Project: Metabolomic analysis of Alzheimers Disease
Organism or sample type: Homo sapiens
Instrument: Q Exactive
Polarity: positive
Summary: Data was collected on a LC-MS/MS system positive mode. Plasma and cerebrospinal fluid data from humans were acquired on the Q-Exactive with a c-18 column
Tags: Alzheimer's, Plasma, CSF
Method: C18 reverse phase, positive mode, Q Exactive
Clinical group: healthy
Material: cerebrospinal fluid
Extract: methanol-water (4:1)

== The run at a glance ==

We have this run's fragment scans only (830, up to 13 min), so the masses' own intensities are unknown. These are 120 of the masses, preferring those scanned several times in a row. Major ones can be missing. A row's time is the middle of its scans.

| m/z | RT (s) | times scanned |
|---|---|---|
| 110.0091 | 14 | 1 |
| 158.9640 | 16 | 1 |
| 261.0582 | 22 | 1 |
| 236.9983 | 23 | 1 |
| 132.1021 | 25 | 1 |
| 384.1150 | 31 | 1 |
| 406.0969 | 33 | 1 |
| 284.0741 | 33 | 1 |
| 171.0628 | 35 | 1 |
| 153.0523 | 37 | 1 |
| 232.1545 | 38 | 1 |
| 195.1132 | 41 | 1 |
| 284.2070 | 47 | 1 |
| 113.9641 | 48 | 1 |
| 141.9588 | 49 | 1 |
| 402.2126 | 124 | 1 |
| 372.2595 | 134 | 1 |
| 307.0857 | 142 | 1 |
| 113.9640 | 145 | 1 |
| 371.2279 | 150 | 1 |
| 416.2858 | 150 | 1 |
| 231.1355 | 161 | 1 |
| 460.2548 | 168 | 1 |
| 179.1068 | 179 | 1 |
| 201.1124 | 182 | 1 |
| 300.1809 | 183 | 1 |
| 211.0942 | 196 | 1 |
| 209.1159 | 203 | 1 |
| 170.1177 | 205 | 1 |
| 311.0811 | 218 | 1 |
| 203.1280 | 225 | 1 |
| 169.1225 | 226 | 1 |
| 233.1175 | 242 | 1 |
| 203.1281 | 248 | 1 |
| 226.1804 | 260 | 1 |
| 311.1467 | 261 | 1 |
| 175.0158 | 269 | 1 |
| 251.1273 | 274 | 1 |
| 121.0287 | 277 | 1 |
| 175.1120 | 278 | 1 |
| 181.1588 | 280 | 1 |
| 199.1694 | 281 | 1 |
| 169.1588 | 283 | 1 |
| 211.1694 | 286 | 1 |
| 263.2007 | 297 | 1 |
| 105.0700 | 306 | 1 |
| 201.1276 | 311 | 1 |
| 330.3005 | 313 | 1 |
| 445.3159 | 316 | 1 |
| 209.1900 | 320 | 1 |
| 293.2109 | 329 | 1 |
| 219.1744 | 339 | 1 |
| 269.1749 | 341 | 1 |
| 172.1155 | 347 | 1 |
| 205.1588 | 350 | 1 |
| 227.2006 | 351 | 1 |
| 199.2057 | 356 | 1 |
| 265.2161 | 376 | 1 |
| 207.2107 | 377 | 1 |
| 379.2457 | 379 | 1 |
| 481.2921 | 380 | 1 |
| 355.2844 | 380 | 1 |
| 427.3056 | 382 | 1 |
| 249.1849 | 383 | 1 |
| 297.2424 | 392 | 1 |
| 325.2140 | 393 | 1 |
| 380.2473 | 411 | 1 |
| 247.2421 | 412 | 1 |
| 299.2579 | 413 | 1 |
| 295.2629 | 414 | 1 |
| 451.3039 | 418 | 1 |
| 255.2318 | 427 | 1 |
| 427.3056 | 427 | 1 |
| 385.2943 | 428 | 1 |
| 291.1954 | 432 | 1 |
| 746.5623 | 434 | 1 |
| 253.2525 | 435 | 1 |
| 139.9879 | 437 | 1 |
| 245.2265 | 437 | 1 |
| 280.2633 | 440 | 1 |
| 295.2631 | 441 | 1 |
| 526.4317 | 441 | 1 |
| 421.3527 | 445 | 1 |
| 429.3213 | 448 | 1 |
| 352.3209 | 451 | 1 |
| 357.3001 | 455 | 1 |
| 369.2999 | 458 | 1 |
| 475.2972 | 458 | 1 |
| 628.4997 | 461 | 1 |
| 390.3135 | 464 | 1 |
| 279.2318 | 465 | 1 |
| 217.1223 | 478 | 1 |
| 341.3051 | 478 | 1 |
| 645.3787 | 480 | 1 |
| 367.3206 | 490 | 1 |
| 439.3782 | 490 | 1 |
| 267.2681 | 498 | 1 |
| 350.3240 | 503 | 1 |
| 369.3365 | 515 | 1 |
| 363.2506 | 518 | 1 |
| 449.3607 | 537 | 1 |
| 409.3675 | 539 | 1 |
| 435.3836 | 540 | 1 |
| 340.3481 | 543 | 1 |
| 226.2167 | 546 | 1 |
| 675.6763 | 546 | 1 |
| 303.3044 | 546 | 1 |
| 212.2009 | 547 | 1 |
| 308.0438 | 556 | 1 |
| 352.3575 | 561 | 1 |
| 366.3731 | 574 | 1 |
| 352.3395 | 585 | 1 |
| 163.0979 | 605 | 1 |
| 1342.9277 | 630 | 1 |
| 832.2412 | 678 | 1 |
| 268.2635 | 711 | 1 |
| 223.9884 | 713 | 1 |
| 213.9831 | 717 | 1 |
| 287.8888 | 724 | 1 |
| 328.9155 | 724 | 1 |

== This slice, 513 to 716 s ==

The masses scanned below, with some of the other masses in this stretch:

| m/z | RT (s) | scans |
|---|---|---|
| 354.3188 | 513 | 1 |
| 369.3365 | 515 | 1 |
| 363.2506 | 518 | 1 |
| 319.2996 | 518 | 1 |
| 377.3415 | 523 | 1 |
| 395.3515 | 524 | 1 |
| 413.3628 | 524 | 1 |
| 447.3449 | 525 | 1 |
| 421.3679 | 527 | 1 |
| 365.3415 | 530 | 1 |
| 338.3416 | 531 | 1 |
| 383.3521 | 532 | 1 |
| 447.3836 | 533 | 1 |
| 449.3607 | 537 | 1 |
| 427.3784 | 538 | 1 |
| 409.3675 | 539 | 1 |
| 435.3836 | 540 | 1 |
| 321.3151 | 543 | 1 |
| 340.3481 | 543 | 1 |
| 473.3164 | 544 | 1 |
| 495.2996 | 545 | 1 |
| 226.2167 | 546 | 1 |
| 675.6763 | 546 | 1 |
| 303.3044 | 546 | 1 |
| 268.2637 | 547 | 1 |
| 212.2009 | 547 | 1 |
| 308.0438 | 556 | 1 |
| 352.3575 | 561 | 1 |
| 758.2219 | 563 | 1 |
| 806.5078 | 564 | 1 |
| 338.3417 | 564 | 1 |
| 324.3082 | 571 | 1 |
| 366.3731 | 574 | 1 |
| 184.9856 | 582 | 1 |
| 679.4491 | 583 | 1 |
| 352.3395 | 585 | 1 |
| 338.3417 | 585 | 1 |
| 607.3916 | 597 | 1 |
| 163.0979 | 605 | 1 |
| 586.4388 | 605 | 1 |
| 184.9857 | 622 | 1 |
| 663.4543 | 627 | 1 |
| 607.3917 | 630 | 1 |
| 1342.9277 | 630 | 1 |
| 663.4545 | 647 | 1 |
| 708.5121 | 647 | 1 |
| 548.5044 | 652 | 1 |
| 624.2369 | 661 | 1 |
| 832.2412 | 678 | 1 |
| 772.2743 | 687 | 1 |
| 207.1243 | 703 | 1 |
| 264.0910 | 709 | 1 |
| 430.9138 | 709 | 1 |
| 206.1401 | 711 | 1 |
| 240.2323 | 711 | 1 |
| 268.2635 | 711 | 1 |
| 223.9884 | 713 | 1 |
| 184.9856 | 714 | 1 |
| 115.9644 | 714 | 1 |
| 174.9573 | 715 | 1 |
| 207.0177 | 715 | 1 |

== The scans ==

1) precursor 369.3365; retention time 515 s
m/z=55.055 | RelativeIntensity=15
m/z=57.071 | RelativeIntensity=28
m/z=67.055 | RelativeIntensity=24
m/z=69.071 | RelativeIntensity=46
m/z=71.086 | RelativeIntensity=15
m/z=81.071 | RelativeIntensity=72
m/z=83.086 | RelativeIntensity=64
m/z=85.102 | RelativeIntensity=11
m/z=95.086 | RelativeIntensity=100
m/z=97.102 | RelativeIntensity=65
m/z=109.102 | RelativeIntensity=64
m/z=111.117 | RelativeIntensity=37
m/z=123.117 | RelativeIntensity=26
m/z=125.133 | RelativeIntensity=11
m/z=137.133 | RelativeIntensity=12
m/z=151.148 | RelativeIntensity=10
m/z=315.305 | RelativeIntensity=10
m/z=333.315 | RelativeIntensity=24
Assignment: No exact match. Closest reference: FA 22:1 ([M+H]+ 339.3258), shifted by +30.0106 (+CH2O). Formula C23H44O3, [M+H]+.
Annotated peaks:
- 151.148 C11H19+
- 137.133 C10H17+
- 125.133 C9H17+
- 111.117 C8H15+
- 109.102 C8H13+
- 97.102 C7H13+
- 95.086 C7H11+
- 85.102 C6H13+
- 83.086 C6H11+
- 81.071 C6H9+
- 71.086 C5H11+
- 69.071 C5H9+
- 67.055 C5H7+
- 57.071 C4H9+
- 55.055 C4H7+

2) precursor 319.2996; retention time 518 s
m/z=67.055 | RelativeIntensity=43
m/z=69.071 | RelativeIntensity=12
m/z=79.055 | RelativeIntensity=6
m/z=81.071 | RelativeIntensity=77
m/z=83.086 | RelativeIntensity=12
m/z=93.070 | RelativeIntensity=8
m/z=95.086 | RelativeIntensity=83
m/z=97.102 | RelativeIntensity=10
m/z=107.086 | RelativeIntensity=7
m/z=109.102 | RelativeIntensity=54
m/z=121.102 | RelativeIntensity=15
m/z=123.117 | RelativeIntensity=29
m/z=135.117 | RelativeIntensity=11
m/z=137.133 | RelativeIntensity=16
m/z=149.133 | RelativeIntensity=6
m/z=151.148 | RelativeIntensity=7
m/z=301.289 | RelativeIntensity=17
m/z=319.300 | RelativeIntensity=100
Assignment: Composition C22H39O+; not identified further. Estimated probability 1.00. Likely class: Fatty Acyls.
Annotated peaks:
- 319.300 precursor
- 301.289 C22H37+ loss of H2O
- 151.148 C11H19+ loss of C11H20O
- 149.133 C11H17+ loss of C11H22O
- 137.133 C10H17+ loss of C12H22O
- 135.117 C10H15+ loss of C12H24O
- 109.102 C8H13+
- 107.086 C8H11+
- 97.102 C7H13+
- 95.086 C7H11+
- 93.070 C7H9+
- 83.086 C6H11+
- 81.071 C6H9+
- 79.055 C6H7+
- 69.071 C5H9+
- 67.055 C5H7+

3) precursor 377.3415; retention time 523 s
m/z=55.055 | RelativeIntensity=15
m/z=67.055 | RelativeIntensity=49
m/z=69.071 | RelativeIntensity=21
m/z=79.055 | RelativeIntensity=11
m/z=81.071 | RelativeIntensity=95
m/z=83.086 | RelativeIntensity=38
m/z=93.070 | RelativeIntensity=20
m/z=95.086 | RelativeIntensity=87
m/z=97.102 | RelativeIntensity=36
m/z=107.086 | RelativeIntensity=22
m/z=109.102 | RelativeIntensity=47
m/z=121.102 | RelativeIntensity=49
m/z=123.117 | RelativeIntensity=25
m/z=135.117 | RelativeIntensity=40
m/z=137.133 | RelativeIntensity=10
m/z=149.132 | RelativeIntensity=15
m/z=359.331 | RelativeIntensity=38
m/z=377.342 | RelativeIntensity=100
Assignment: Composition C25H45O2+; not identified further. Estimated probability 1.00.
Annotated peaks:
- 377.342 precursor
- 359.331 C25H43O+ loss of H2O
- 149.132 C11H17+
- 137.133 C10H17+
- 135.117 C10H15+
- 109.102 C8H13+
- 107.086 C8H11+
- 97.102 C7H13+
- 95.086 C7H11+
- 93.070 C7H9+
- 83.086 C6H11+
- 81.071 C6H9+
- 79.055 C6H7+
- 69.071 C5H9+
- 67.055 C5H7+
- 55.055 C4H7+

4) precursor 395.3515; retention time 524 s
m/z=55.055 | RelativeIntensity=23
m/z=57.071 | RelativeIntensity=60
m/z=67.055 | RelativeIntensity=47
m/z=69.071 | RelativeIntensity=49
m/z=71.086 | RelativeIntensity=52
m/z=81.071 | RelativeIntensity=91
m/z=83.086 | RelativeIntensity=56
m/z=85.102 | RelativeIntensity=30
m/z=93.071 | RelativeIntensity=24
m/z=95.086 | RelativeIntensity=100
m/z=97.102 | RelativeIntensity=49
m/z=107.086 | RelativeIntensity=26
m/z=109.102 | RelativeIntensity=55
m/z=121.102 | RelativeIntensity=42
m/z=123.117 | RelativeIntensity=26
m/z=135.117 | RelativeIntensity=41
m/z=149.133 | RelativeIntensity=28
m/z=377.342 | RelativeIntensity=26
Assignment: Composition C25H47O3+; not identified further. Estimated probability 1.00. Likely class: Fatty Acyls.
Annotated peaks:
- 377.342 C25H45O2+ loss of H2O
- 149.133 C11H17+
- 135.117 C10H15+
- 109.102 C8H13+
- 107.086 C8H11+
- 97.102 C7H13+
- 95.086 C7H11+
- 93.071 C7H9+
- 85.102 C6H13+
- 83.086 C6H11+
- 81.071 C6H9+
- 71.086 C5H11+
- 69.071 C5H9+
- 67.055 C5H7+
- 57.071 C4H9+
- 55.055 C4H7+

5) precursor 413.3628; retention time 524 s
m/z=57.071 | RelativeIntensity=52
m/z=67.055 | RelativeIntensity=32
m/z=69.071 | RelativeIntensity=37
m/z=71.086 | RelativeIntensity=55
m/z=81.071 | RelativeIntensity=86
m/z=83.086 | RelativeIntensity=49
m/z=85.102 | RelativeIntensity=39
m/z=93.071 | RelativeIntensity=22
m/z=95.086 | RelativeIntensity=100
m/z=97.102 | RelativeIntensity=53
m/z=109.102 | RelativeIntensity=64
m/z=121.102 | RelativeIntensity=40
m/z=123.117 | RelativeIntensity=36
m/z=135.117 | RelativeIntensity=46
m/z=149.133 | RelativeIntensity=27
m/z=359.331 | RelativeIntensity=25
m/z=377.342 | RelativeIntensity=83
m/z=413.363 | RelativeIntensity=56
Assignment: Likely formula C25H48O4 ([M+H]+, ion C25H49O4+). Estimated probability 0.99.
Annotated peaks:
- 413.363 precursor
- 359.331 C25H43O+ loss of 3 H2O
- 149.133 C11H17+
- 135.117 C10H15+
- 109.102 C8H13+
- 97.102 C7H13+
- 95.086 C7H11+
- 93.071 C7H9+
- 85.102 C6H13+
- 83.086 C6H11+
- 81.071 C6H9+
- 71.086 C5H11+
- 69.071 C5H9+
- 67.055 C5H7+
- 57.071 C4H9+
Ranked candidates for C25H48O4 [M+H]+:
- Pentacosanedioic acid, O=C(O)CCCCCCCCCCCCCCCCCCCCCCCC(=O)O (44%)
- 2,2,4-tri(propan-2-yl)hexadecanedioic acid, CC(C)C(CCCCCCCCCCCC(=O)O)CC(C(=O)O)(C(C)C)C(C)C (3%)
- other (53%)

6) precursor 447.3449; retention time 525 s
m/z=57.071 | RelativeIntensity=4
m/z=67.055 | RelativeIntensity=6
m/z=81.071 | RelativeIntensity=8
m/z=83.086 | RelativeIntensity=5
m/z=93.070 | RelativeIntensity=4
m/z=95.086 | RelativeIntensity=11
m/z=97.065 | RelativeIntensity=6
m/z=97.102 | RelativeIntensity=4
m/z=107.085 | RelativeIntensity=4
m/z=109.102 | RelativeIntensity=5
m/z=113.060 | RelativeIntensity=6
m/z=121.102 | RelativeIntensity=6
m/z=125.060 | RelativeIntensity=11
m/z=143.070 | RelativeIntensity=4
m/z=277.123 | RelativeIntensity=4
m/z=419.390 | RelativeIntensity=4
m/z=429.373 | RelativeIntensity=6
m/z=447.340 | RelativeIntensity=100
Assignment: By mass alone: 125.060 C7H9O2+, 113.060 C6H9O2+, 109.102 C8H13+, 107.085 C8H11+, 97.102 C7H13+, 97.065 C6H9O+, 95.086 C7H11+, 93.070 C7H9+, 83.086 C6H11+, 81.071 C6H9+, 67.055 C5H7+, 57.071 C4H9+. Formula: undetermined. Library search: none.

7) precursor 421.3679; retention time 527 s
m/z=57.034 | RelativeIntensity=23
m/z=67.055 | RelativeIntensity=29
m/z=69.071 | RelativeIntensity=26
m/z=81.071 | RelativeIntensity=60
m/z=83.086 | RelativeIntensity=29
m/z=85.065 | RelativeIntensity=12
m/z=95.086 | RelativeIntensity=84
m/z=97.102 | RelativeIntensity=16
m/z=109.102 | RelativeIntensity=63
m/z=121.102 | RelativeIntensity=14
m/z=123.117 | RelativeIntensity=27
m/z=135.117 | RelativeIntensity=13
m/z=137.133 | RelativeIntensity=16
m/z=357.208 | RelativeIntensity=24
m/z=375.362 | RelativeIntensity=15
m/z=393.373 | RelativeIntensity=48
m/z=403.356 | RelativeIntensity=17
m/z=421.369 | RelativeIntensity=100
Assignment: Composition C27H49O3+; not identified further. Estimated probability 0.99.
Annotated peaks:
- 421.369 precursor
- 137.133 C10H17+
- 135.117 C10H15+
- 109.102 C8H13+
- 97.102 C7H13+
- 95.086 C7H11+
- 85.065 C5H9O+
- 83.086 C6H11+
- 81.071 C6H9+
- 69.071 C5H9+
- 67.055 C5H7+
- 57.034 C3H5O+

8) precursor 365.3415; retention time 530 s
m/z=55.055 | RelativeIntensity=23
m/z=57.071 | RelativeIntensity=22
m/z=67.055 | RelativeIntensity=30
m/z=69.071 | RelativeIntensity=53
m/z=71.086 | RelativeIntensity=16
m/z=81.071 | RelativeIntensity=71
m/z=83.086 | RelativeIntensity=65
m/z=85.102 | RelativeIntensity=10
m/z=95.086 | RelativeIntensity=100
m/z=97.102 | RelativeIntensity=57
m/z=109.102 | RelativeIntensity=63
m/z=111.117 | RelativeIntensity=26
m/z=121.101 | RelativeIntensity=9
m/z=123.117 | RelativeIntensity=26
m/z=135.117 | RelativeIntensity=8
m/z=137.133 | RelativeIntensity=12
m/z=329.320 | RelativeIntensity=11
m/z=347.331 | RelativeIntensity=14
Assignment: Composition C24H45O2+; not identified further. Estimated probability 0.99.
Annotated peaks:
- 137.133 C10H17+
- 135.117 C10H15+
- 111.117 C8H15+
- 109.102 C8H13+
- 97.102 C7H13+
- 95.086 C7H11+
- 85.102 C6H13+
- 83.086 C6H11+
- 81.071 C6H9+
- 71.086 C5H11+
- 69.071 C5H9+
- 67.055 C5H7+
- 57.071 C4H9+
- 55.055 C4H7+

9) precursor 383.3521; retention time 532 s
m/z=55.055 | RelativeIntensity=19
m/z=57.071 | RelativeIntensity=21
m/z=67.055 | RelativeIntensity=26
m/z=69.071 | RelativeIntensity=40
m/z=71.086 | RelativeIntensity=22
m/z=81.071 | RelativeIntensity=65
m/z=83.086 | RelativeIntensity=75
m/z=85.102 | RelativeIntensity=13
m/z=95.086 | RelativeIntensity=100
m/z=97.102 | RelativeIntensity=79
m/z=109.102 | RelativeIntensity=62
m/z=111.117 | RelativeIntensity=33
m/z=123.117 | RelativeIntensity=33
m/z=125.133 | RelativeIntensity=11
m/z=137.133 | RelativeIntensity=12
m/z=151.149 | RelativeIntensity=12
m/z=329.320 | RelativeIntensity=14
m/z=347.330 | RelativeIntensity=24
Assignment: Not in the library, but it fragments like FA 22:1 offset by +44.0262 = +C2H4O. Formula C24H46O3, [M+H]+. The formula is firmer than the structure.
Annotated peaks:
- 151.149 C11H19+
- 137.133 C10H17+
- 125.133 C9H17+
- 111.117 C8H15+
- 109.102 C8H13+
- 97.102 C7H13+
- 95.086 C7H11+
- 85.102 C6H13+
- 83.086 C6H11+
- 81.071 C6H9+
- 71.086 C5H11+
- 69.071 C5H9+
- 67.055 C5H7+
- 57.071 C4H9+
- 55.055 C4H7+

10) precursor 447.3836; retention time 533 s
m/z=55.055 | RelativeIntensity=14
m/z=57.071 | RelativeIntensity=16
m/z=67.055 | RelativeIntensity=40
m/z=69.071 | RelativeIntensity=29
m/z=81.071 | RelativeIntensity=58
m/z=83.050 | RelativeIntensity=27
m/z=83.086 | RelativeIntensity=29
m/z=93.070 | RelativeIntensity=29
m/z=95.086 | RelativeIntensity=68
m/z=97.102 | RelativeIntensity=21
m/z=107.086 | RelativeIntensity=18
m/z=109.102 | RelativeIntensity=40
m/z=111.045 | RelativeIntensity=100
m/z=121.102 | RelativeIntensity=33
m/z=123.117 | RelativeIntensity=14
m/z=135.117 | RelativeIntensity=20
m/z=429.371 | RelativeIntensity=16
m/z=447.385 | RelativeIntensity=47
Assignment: Composition C29H51O3+; not identified further. Estimated probability 1.00.
Annotated peaks:
- 447.385 precursor
- 135.117 C10H15+
- 111.045 C6H7O2+
- 109.102 C8H13+
- 107.086 C8H11+
- 97.102 C7H13+
- 95.086 C7H11+
- 93.070 C7H9+
- 83.086 C6H11+
- 83.050 C5H7O+
- 81.071 C6H9+
- 69.071 C5H9+
- 67.055 C5H7+
- 57.071 C4H9+
- 55.055 C4H7+

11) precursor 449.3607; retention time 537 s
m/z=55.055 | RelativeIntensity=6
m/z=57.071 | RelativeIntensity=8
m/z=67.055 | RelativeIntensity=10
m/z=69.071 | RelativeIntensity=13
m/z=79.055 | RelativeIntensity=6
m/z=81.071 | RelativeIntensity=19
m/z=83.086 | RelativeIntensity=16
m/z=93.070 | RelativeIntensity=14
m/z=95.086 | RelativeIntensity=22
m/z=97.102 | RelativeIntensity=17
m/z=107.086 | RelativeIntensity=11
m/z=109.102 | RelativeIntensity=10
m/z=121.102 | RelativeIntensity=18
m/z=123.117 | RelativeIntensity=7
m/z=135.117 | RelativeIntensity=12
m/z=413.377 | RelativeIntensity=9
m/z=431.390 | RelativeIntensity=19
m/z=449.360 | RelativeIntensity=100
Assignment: Likely formula C26H50O4 ([M+Na]+, ion C26H50NaO4+). Estimated probability 0.94.
Annotated peaks:
- 449.360 precursor
- 135.117 C10H15+
- 109.102 C8H13+
- 107.086 C8H11+
- 97.102 C7H13+
- 95.086 C7H11+
- 93.070 C7H9+
- 83.086 C6H11+
- 81.071 C6H9+
- 79.055 C6H7+
- 69.071 C5H9+
- 67.055 C5H7+
- 57.071 C4H9+
- 55.055 C4H7+

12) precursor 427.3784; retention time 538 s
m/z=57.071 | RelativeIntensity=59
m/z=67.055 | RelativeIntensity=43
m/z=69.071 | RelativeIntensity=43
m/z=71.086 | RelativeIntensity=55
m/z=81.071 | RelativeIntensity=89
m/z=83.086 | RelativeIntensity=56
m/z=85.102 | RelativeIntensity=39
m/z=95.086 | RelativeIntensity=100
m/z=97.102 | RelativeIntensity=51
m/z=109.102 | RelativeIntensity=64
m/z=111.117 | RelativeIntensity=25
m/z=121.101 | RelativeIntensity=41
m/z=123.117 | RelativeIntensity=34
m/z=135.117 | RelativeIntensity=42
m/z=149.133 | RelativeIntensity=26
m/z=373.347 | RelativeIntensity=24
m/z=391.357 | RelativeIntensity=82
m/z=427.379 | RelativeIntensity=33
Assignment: Elutes with scan 11, and the two masses fit one molecule, C26H50O4, as [M+Na]+ there and [M+H]+ here. So this ion is probably C26H51O4+.
Annotated peaks:
- 427.379 precursor
- 149.133 C11H17+
- 135.117 C10H15+
- 111.117 C8H15+
- 109.102 C8H13+
- 97.102 C7H13+
- 95.086 C7H11+
- 85.102 C6H13+
- 83.086 C6H11+
- 81.071 C6H9+
- 71.086 C5H11+
- 69.071 C5H9+
- 67.055 C5H7+
- 57.071 C4H9+
Ranked candidates for C26H50O4 [M+H]+:
- Hexacosanedioate, O=C(O)CCCCCCCCCCCCCCCCCCCCCCCCC(=O)O (46%)
- other (54%)

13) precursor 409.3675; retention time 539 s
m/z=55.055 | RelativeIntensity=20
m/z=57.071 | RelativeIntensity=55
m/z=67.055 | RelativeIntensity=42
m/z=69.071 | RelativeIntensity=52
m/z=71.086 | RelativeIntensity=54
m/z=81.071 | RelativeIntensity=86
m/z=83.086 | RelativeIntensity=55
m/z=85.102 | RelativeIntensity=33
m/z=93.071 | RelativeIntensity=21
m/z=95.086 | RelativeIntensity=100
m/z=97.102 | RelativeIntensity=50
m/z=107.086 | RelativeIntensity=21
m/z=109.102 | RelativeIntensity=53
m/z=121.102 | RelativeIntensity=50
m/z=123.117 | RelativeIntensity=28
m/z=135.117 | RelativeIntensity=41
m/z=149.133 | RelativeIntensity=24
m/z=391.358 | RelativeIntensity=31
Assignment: Elutes with scan 11, and the two masses fit one molecule, C26H50O4, as [M+Na]+ there and [M+H-H2O]+ here. The ion is then C26H49O3+.
Annotated peaks:
- 391.358 C26H47O2+ loss of H2O
- 149.133 C11H17+
- 135.117 C10H15+
- 109.102 C8H13+
- 107.086 C8H11+
- 97.102 C7H13+
- 95.086 C7H11+
- 93.071 C7H9+
- 85.102 C6H13+
- 83.086 C6H11+
- 81.071 C6H9+
- 71.086 C5H11+
- 69.071 C5H9+
- 67.055 C5H7+
- 57.071 C4H9+
- 55.055 C4H7+

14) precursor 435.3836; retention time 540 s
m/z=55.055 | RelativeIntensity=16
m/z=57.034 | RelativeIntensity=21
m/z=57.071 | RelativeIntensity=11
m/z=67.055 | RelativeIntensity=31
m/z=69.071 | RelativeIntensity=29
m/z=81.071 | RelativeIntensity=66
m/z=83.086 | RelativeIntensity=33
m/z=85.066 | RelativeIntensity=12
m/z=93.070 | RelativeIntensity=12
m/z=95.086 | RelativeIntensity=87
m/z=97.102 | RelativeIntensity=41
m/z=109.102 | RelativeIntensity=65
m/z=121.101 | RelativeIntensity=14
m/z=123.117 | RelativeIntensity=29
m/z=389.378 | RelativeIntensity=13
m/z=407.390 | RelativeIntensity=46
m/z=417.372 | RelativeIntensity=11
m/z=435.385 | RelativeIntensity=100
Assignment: Composition C28H51O3+; not identified further. Estimated probability 0.98.
Annotated peaks:
- 435.385 precursor
- 407.390 C27H51O2+ loss of CO
- 109.102 C8H13+
- 97.102 C7H13+
- 95.086 C7H11+
- 93.070 C7H9+
- 85.066 C5H9O+
- 83.086 C6H11+
- 81.071 C6H9+
- 69.071 C5H9+
- 67.055 C5H7+
- 57.071 C4H9+
- 57.034 C3H5O+
- 55.055 C4H7+

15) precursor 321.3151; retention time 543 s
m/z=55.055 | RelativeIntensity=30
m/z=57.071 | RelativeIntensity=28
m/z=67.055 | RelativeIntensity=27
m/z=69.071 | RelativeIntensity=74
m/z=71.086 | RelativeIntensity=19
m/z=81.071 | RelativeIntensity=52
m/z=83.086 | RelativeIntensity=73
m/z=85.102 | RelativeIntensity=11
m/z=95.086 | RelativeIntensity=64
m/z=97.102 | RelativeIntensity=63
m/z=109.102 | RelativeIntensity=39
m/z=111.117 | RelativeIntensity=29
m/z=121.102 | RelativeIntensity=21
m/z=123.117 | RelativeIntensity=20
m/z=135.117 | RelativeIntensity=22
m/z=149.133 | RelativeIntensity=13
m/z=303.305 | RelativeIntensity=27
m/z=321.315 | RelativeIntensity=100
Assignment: Composition C22H41O+; not identified further. May be an in-source fragment. Estimated probability 1.00.
Annotated peaks:
- 321.315 precursor
- 149.133 C11H17+ loss of C11H24O
- 135.117 C10H15+ loss of C12H26O
- 111.117 C8H15+
- 109.102 C8H13+
- 97.102 C7H13+
- 95.086 C7H11+
- 85.102 C6H13+
- 83.086 C6H11+
- 81.071 C6H9+
- 71.086 C5H11+
- 69.071 C5H9+
- 67.055 C5H7+
- 57.071 C4H9+
- 55.055 C4H7+

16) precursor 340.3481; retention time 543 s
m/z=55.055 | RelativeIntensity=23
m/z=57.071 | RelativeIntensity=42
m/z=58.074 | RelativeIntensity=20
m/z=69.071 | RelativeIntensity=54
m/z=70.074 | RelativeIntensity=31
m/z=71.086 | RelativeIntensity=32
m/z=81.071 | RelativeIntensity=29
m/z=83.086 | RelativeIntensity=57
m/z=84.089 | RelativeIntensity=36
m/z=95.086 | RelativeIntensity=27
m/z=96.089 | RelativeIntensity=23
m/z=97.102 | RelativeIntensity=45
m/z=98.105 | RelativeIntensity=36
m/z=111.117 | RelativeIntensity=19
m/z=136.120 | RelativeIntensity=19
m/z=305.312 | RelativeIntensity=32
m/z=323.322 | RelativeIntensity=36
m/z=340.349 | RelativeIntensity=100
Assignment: Precursor loses NH3 to 323.322, H2O + NH3 to 305.312. By mass alone: 111.117 C8H15+, 97.102 C7H13+, 95.086 C7H11+, 83.086 C6H11+, 81.071 C6H9+, 71.086 C5H11+, 69.071 C5H9+. Formula: undetermined. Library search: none.

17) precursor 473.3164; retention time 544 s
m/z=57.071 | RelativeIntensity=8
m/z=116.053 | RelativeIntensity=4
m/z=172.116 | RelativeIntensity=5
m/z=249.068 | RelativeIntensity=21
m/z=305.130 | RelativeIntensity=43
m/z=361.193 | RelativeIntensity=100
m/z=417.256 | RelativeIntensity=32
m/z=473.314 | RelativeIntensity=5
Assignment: Likely formula C29H45O3P ([M+H]+, ion C29H46O3P+). Estimated probability 0.91. Likely class: Benzene and substituted derivatives.
Annotated peaks:
- 473.314 precursor
- 417.256 C25H38O3P+ loss of C4H8
- 361.193 C21H30O3P+ loss of C8H16
- 249.068 C13H14O3P+
- 57.071 C4H9+
Ranked candidates for C29H45O3P [M+H]+:
- CC(C)(C)c1ccc(OP(C)(=O)Oc2ccc(C(C)(C)C)cc2C(C)(C)C)c(C(C)(C)C)c1 (25%)
- bis(2,4-ditert-butylphenyl) methyl phosphite, COP(Oc1ccc(C(C)(C)C)cc1C(C)(C)C)Oc1ccc(C(C)(C)C)cc1C(C)(C)C (14%)
- Cc1cc(C(C)(C)C)c(OP(O)Oc2ccc(C(C)(C)C)cc2C(C)(C)C)c(C(C)(C)C)c1 (11%)
- other (50%)

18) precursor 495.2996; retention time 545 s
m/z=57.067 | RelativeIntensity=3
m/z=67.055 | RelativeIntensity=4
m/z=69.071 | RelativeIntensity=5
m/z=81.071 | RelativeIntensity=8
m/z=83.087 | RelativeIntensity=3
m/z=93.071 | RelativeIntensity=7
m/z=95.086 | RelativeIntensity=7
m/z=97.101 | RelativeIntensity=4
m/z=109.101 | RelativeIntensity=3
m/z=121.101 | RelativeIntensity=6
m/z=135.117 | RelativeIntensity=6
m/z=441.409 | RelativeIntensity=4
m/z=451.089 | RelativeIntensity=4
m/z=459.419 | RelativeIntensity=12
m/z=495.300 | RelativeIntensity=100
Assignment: Elutes with scan 17, and the two masses fit one molecule, C29H45O3P, as [M+H]+ there and [M+Na]+ here. The ion is then C29H45NaO3P+.
Annotated peaks:
- 495.300 precursor
- 135.117 C10H15+
- 109.101 C8H13+
- 97.101 C7H13+
- 95.086 C7H11+
- 93.071 C7H9+
- 81.071 C6H9+
- 69.071 C5H9+
- 67.055 C5H7+

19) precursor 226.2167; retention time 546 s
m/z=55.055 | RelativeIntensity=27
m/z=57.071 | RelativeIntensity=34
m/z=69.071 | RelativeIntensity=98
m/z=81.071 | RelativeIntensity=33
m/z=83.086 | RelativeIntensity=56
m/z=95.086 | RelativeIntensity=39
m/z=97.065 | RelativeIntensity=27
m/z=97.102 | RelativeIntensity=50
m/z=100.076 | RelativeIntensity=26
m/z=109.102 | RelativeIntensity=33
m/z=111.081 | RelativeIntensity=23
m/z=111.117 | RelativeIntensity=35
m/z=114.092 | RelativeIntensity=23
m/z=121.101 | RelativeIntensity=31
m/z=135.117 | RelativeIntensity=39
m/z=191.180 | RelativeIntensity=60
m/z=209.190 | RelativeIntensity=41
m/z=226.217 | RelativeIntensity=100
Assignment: Level 3: related to FA 18:1 amide, with -C4H8 (-56.0626 Da). Likely C14H27NO, observed as [M+H]+. Most simply C4H8 fewer (shorter chain), position undetermined.
Annotated peaks:
- 226.217 precursor
- 209.190 C14H25O+ loss of NH3
- 191.180 C14H23+ loss of H2O + NH3
- 114.092 C6H12NO+ loss of C8H16
- 111.117 C8H15+ loss of C6H13NO
- 111.081 C7H11O+ loss of C7H17N
- 109.102 C8H13+ loss of C6H15NO
- 100.076 C5H10NO+ loss of C9H18
- 97.102 C7H13+ loss of C7H15NO
- 97.065 C6H9O+ loss of C8H19N
- 95.086 C7H11+ loss of C7H17NO
- 83.086 C6H11+ loss of C8H17NO
- 81.071 C6H9+ loss of C8H19NO
- 69.071 C5H9+ loss of C9H19NO
- 57.071 C4H9+ loss of C10H19NO
- 55.055 C4H7+ loss of C10H21NO

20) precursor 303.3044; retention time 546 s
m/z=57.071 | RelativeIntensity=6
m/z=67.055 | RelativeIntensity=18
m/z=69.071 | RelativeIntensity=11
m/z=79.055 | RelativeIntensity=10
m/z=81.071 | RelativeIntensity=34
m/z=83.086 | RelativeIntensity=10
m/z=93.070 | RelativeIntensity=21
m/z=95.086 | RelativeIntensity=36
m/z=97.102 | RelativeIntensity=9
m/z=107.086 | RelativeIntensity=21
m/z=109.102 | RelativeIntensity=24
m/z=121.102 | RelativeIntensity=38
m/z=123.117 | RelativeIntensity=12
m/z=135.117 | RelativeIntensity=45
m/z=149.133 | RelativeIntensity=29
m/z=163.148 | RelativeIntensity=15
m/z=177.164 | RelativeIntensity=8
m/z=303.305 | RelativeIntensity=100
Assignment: Composition C22H39+; not identified further. Estimated probability 0.98.
Annotated peaks:
- 303.305 precursor
- 177.164 C13H21+ loss of C9H18
- 163.148 C12H19+ loss of C10H20
- 149.133 C11H17+ loss of C11H22
- 135.117 C10H15+ loss of C12H24
- 109.102 C8H13+ loss of C14H26
- 107.086 C8H11+ loss of C14H28
- 97.102 C7H13+
- 95.086 C7H11+
- 93.070 C7H9+
- 83.086 C6H11+
- 81.071 C6H9+
- 79.055 C6H7+
- 69.071 C5H9+
- 67.055 C5H7+
- 57.071 C4H9+
Ranked candidates for C22H40O [M+H-H2O]+:
- 2-ethyl-3-[(2Z,5Z)-octadeca-2,5-dienyl]oxirane, CCCCCCCCCCCCC=CCC=CCC1OC1CC (5%)
- CCC=CCC=CCC=CC(O)CCCCCCCCCCC (in silico) (3%)
- 2-dodecyl-3-[(2Z,5Z)-octa-2,5-dienyl]oxirane, CCC=CCC=CCC1OC1CCCCCCCCCCCC (3%)
- other (89%)

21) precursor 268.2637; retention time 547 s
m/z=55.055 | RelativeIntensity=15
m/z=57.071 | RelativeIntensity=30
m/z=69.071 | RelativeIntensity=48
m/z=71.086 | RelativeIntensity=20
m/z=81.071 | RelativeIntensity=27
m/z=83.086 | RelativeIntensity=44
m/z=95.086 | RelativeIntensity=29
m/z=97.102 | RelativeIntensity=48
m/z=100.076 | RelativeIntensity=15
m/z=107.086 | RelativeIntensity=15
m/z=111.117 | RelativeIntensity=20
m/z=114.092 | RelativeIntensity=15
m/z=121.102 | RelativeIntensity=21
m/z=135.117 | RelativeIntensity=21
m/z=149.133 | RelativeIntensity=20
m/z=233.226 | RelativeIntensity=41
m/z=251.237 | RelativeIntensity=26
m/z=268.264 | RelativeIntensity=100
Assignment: Composition C17H34NO+; not identified further. Estimated probability 1.00.
Annotated peaks:
- 268.264 precursor
- 251.237 C17H31O+ loss of NH3
- 233.226 C17H29+ loss of H2O + NH3
- 135.117 C10H15+
- 114.092 C6H12NO+ loss of C11H22
- 111.117 C8H15+ loss of C9H19NO
- 107.086 C8H11+
- 100.076 C5H10NO+ loss of C12H24
- 97.102 C7H13+ loss of C10H21NO
- 95.086 C7H11+ loss of C10H23NO
- 83.086 C6H11+ loss of C11H23NO
- 81.071 C6H9+ loss of C11H25NO
- 71.086 C5H11+ loss of C12H23NO
- 69.071 C5H9+ loss of C12H25NO
- 57.071 C4H9+
- 55.055 C4H7+

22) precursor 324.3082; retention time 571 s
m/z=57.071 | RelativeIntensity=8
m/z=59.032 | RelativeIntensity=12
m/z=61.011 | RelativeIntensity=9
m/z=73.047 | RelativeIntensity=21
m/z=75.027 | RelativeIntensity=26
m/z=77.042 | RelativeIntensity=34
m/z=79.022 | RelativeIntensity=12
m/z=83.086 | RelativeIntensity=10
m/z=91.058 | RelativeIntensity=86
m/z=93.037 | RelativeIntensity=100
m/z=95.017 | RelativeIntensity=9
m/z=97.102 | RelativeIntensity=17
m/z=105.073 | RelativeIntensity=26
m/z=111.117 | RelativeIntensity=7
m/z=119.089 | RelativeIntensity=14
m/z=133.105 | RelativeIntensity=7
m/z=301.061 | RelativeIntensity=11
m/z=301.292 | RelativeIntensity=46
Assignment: By mass alone: 111.117 C8H15+, 97.102 C7H13+, 83.086 C6H11+. Formula: undetermined. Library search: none.

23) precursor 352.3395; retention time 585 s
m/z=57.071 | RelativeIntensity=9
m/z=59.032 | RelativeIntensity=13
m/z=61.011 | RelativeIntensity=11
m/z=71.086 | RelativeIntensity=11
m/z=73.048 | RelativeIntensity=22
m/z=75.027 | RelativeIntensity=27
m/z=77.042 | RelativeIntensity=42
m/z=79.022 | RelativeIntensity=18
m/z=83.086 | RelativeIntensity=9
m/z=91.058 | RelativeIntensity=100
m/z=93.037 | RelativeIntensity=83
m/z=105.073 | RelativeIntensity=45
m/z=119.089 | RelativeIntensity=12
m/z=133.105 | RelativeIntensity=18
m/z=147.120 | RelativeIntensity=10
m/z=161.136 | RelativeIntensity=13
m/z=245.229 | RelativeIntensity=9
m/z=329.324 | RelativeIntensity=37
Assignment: By mass alone: 83.086 C6H11+, 71.086 C5H11+. Formula: undetermined. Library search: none.

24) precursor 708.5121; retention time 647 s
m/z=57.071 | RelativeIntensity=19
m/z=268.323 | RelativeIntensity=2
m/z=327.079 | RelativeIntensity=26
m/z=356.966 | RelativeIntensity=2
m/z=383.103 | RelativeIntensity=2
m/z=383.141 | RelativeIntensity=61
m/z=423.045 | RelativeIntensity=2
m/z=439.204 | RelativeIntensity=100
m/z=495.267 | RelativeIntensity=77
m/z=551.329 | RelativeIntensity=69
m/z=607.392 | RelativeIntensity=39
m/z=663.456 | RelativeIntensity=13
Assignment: Precursor loses C2H7N to 663.456. Candidate ion formulas, none certain: C44H71NO4P+ 0.22. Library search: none.

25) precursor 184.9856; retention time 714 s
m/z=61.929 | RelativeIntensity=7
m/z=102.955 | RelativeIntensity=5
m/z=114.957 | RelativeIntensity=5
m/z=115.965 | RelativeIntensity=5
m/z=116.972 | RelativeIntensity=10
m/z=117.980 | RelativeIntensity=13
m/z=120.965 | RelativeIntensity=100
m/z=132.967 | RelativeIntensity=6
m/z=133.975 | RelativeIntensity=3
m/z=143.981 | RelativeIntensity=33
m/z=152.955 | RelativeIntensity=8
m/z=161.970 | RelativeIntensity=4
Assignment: Likely inorganic or metal-containing ion. Estimated probability 0.80.

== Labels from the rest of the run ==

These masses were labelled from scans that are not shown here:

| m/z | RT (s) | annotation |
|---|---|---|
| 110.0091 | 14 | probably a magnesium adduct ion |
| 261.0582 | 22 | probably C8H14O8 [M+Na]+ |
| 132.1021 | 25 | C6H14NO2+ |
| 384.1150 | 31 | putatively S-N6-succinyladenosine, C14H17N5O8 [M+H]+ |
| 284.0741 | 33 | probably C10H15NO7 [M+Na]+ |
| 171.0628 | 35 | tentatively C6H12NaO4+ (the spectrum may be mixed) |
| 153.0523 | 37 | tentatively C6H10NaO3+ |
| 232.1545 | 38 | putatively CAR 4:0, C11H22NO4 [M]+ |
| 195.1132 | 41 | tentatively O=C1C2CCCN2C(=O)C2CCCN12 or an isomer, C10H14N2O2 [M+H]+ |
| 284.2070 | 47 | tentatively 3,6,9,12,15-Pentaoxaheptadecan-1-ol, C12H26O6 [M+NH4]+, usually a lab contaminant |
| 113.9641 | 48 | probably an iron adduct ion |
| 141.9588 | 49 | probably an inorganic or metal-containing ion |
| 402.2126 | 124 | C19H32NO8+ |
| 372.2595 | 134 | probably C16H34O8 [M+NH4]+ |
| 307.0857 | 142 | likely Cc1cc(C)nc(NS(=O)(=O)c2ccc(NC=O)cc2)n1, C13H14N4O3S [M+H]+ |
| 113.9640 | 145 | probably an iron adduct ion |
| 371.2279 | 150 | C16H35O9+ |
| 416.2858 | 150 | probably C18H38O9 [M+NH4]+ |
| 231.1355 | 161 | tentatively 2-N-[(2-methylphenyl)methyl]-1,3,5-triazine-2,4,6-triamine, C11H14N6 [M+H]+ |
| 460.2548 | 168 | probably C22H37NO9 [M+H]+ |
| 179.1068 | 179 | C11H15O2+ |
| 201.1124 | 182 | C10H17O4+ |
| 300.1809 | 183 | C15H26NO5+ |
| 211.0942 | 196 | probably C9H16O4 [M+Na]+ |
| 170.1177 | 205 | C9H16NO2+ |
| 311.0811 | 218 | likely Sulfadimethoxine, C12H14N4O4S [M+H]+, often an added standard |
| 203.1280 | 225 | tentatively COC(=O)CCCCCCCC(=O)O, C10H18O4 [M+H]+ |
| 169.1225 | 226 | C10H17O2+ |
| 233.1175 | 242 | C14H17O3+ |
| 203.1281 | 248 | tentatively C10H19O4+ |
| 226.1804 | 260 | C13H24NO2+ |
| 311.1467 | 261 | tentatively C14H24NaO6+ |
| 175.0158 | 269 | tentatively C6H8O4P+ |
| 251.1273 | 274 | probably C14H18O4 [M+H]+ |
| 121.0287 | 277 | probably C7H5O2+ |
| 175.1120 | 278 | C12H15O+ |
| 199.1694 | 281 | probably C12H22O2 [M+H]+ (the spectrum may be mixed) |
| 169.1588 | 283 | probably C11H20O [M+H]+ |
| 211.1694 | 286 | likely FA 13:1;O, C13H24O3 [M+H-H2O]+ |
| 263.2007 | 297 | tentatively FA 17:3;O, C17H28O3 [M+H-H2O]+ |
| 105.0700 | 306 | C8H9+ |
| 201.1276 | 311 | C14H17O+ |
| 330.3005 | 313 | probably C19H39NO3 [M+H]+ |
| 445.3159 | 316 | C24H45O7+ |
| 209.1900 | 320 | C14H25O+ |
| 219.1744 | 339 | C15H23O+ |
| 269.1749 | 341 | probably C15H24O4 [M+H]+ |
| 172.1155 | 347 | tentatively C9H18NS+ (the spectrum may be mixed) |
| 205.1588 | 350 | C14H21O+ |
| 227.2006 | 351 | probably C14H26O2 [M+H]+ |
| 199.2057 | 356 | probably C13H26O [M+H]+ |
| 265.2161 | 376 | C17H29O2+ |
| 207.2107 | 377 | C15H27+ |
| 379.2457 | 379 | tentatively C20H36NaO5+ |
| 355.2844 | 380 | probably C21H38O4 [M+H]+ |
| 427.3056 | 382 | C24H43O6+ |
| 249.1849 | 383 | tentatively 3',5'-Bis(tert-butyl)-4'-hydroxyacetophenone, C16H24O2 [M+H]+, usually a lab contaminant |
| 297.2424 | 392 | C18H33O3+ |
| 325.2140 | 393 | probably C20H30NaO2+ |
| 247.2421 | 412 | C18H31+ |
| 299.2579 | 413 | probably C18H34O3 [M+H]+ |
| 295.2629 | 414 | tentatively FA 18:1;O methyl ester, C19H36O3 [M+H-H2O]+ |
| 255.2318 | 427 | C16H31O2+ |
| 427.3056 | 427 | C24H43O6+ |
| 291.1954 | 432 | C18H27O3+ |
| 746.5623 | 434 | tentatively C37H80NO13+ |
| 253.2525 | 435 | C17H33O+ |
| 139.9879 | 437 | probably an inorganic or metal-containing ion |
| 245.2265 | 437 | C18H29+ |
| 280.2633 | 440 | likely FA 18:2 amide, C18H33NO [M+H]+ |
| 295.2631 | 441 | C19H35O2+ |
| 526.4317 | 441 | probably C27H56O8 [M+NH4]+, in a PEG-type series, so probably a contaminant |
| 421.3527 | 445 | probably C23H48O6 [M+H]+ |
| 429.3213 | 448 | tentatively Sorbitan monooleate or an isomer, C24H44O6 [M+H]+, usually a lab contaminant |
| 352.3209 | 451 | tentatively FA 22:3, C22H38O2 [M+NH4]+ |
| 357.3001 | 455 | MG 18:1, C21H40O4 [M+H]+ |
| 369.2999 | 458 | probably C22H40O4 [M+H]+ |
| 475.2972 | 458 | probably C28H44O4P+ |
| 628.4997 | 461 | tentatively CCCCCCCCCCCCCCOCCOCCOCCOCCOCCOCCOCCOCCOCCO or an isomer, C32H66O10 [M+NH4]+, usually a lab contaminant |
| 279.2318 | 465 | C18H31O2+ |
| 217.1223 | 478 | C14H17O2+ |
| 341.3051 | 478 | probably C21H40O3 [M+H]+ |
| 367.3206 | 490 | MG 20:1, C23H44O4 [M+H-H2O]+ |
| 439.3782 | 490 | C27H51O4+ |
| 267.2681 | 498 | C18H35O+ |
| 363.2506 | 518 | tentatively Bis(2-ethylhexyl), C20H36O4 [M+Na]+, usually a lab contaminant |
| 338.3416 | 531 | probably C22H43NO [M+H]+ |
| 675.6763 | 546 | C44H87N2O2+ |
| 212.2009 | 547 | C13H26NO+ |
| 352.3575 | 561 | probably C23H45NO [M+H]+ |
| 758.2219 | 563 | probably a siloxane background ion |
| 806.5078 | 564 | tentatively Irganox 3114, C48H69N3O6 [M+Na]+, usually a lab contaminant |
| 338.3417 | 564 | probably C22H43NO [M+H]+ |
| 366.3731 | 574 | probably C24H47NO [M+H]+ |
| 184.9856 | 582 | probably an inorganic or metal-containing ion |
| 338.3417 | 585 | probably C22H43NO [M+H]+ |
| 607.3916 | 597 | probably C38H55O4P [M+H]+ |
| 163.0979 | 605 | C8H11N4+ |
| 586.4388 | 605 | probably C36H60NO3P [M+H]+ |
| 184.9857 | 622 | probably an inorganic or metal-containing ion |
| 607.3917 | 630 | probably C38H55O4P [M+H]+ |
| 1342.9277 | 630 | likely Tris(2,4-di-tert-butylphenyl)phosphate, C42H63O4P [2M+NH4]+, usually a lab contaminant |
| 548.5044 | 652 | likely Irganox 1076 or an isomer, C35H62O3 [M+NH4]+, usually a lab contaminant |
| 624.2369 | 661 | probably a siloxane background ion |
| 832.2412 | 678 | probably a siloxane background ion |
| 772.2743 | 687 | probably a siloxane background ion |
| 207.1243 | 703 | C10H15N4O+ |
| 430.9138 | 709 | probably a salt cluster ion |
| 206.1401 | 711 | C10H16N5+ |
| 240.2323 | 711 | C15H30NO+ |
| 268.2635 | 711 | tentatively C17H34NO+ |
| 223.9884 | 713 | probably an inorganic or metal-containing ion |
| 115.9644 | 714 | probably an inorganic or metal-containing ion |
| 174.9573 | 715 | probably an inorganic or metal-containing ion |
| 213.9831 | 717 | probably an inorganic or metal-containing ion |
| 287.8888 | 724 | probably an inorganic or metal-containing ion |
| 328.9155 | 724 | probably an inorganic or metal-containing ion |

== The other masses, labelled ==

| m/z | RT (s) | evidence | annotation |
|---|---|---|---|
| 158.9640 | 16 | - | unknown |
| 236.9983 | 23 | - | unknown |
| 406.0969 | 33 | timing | probably [M+Na]+ of the molecule that gives 384.1150 (putatively S-N6-succinyladenosine) |
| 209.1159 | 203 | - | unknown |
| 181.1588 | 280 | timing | probably [M+H-H2O]+ of the molecule that gives 199.1694 (C12H22O2) |
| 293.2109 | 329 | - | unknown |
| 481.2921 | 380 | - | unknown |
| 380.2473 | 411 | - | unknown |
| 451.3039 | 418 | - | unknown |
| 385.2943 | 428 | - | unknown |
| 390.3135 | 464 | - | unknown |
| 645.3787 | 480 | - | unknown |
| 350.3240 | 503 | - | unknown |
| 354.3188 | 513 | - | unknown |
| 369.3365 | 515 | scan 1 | probably C23H44O3 [M+H]+ |
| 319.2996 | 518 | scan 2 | C22H39O+ |
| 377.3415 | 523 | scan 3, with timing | probably [M+H-2H2O]+ of the molecule that gives 413.3628 (C25H48O4) |
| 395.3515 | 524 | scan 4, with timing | probably [M+H-H2O]+ of the molecule that gives 413.3628 (C25H48O4) |
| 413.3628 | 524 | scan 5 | probably C25H48O4 [M+H]+ |
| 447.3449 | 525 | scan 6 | unknown |
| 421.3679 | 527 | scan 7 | C27H49O3+ |
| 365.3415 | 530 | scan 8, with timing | probably [M+H-H2O]+ of the molecule that gives 383.3521 (C24H46O3) |
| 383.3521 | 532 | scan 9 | probably C24H46O3 [M+H]+ |
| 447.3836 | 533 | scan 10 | C29H51O3+ |
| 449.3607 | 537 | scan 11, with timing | probably [M+Na]+ of the molecule that gives 427.3784 (C26H50O4) |
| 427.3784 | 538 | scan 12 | probably C26H50O4 [M+H]+ |
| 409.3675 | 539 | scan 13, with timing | probably [M+H-H2O]+ of the molecule that gives 427.3784 (C26H50O4) |
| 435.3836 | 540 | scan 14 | C28H51O3+ |
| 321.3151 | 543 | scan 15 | C22H41O+ |
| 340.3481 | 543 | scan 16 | unknown |
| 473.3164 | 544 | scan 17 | probably C29H45O3P [M+H]+ |
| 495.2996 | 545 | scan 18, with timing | probably [M+Na]+ of the molecule that gives 473.3164 (C29H45O3P) |
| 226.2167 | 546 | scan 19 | probably C14H27NO [M+H]+ |
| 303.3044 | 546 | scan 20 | C22H39+ |
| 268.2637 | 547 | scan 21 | C17H34NO+ |
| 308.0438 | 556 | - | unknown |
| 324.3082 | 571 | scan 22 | unknown |
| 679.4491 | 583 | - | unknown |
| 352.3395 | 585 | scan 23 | unknown |
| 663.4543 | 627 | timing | probably [M+H]+ of the molecule that gives 1342.9277 (likely Tris(2,4-di-tert-butylphenyl)phosphate), usually a lab contaminant |
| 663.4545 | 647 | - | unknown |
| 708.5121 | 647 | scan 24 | unknown |
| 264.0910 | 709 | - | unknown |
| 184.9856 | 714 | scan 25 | probably an inorganic or metal-containing ion |
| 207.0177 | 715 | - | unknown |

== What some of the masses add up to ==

- At 31 s, 2 masses probably come from one molecule, putatively S-N6-succinyladenosine (C14H17N5O8): 384.1150 [M+H]+ and 406.0969 [M+Na]+.
- At 281 s, 2 masses probably come from one molecule, C12H22O2: 199.1694 [M+H]+ and 181.1588 [M+H-H2O]+.
- At 524 s, 3 masses probably come from one molecule, C25H48O4: 413.3628 [M+H]+, 395.3515 [M+H-H2O]+ and 377.3415 [M+H-2H2O]+.
- At 532 s, 2 masses probably come from one molecule, C24H46O3: 383.3521 [M+H]+ and 365.3415 [M+H-H2O]+.
- At 538 s, 3 masses probably come from one molecule, C26H50O4: 427.3784 [M+H]+, 449.3607 [M+Na]+ and 409.3675 [M+H-H2O]+.
- At 544 s, 2 masses probably come from one molecule, C29H45O3P: 473.3164 [M+H]+ and 495.2996 [M+Na]+.
- At 630 s, 2 masses probably come from one molecule, likely Tris(2,4-di-tert-butylphenyl)phosphate (C42H63O4P), usually a lab contaminant: 1342.9277 [2M+NH4]+ and 663.4543 [M+H]+.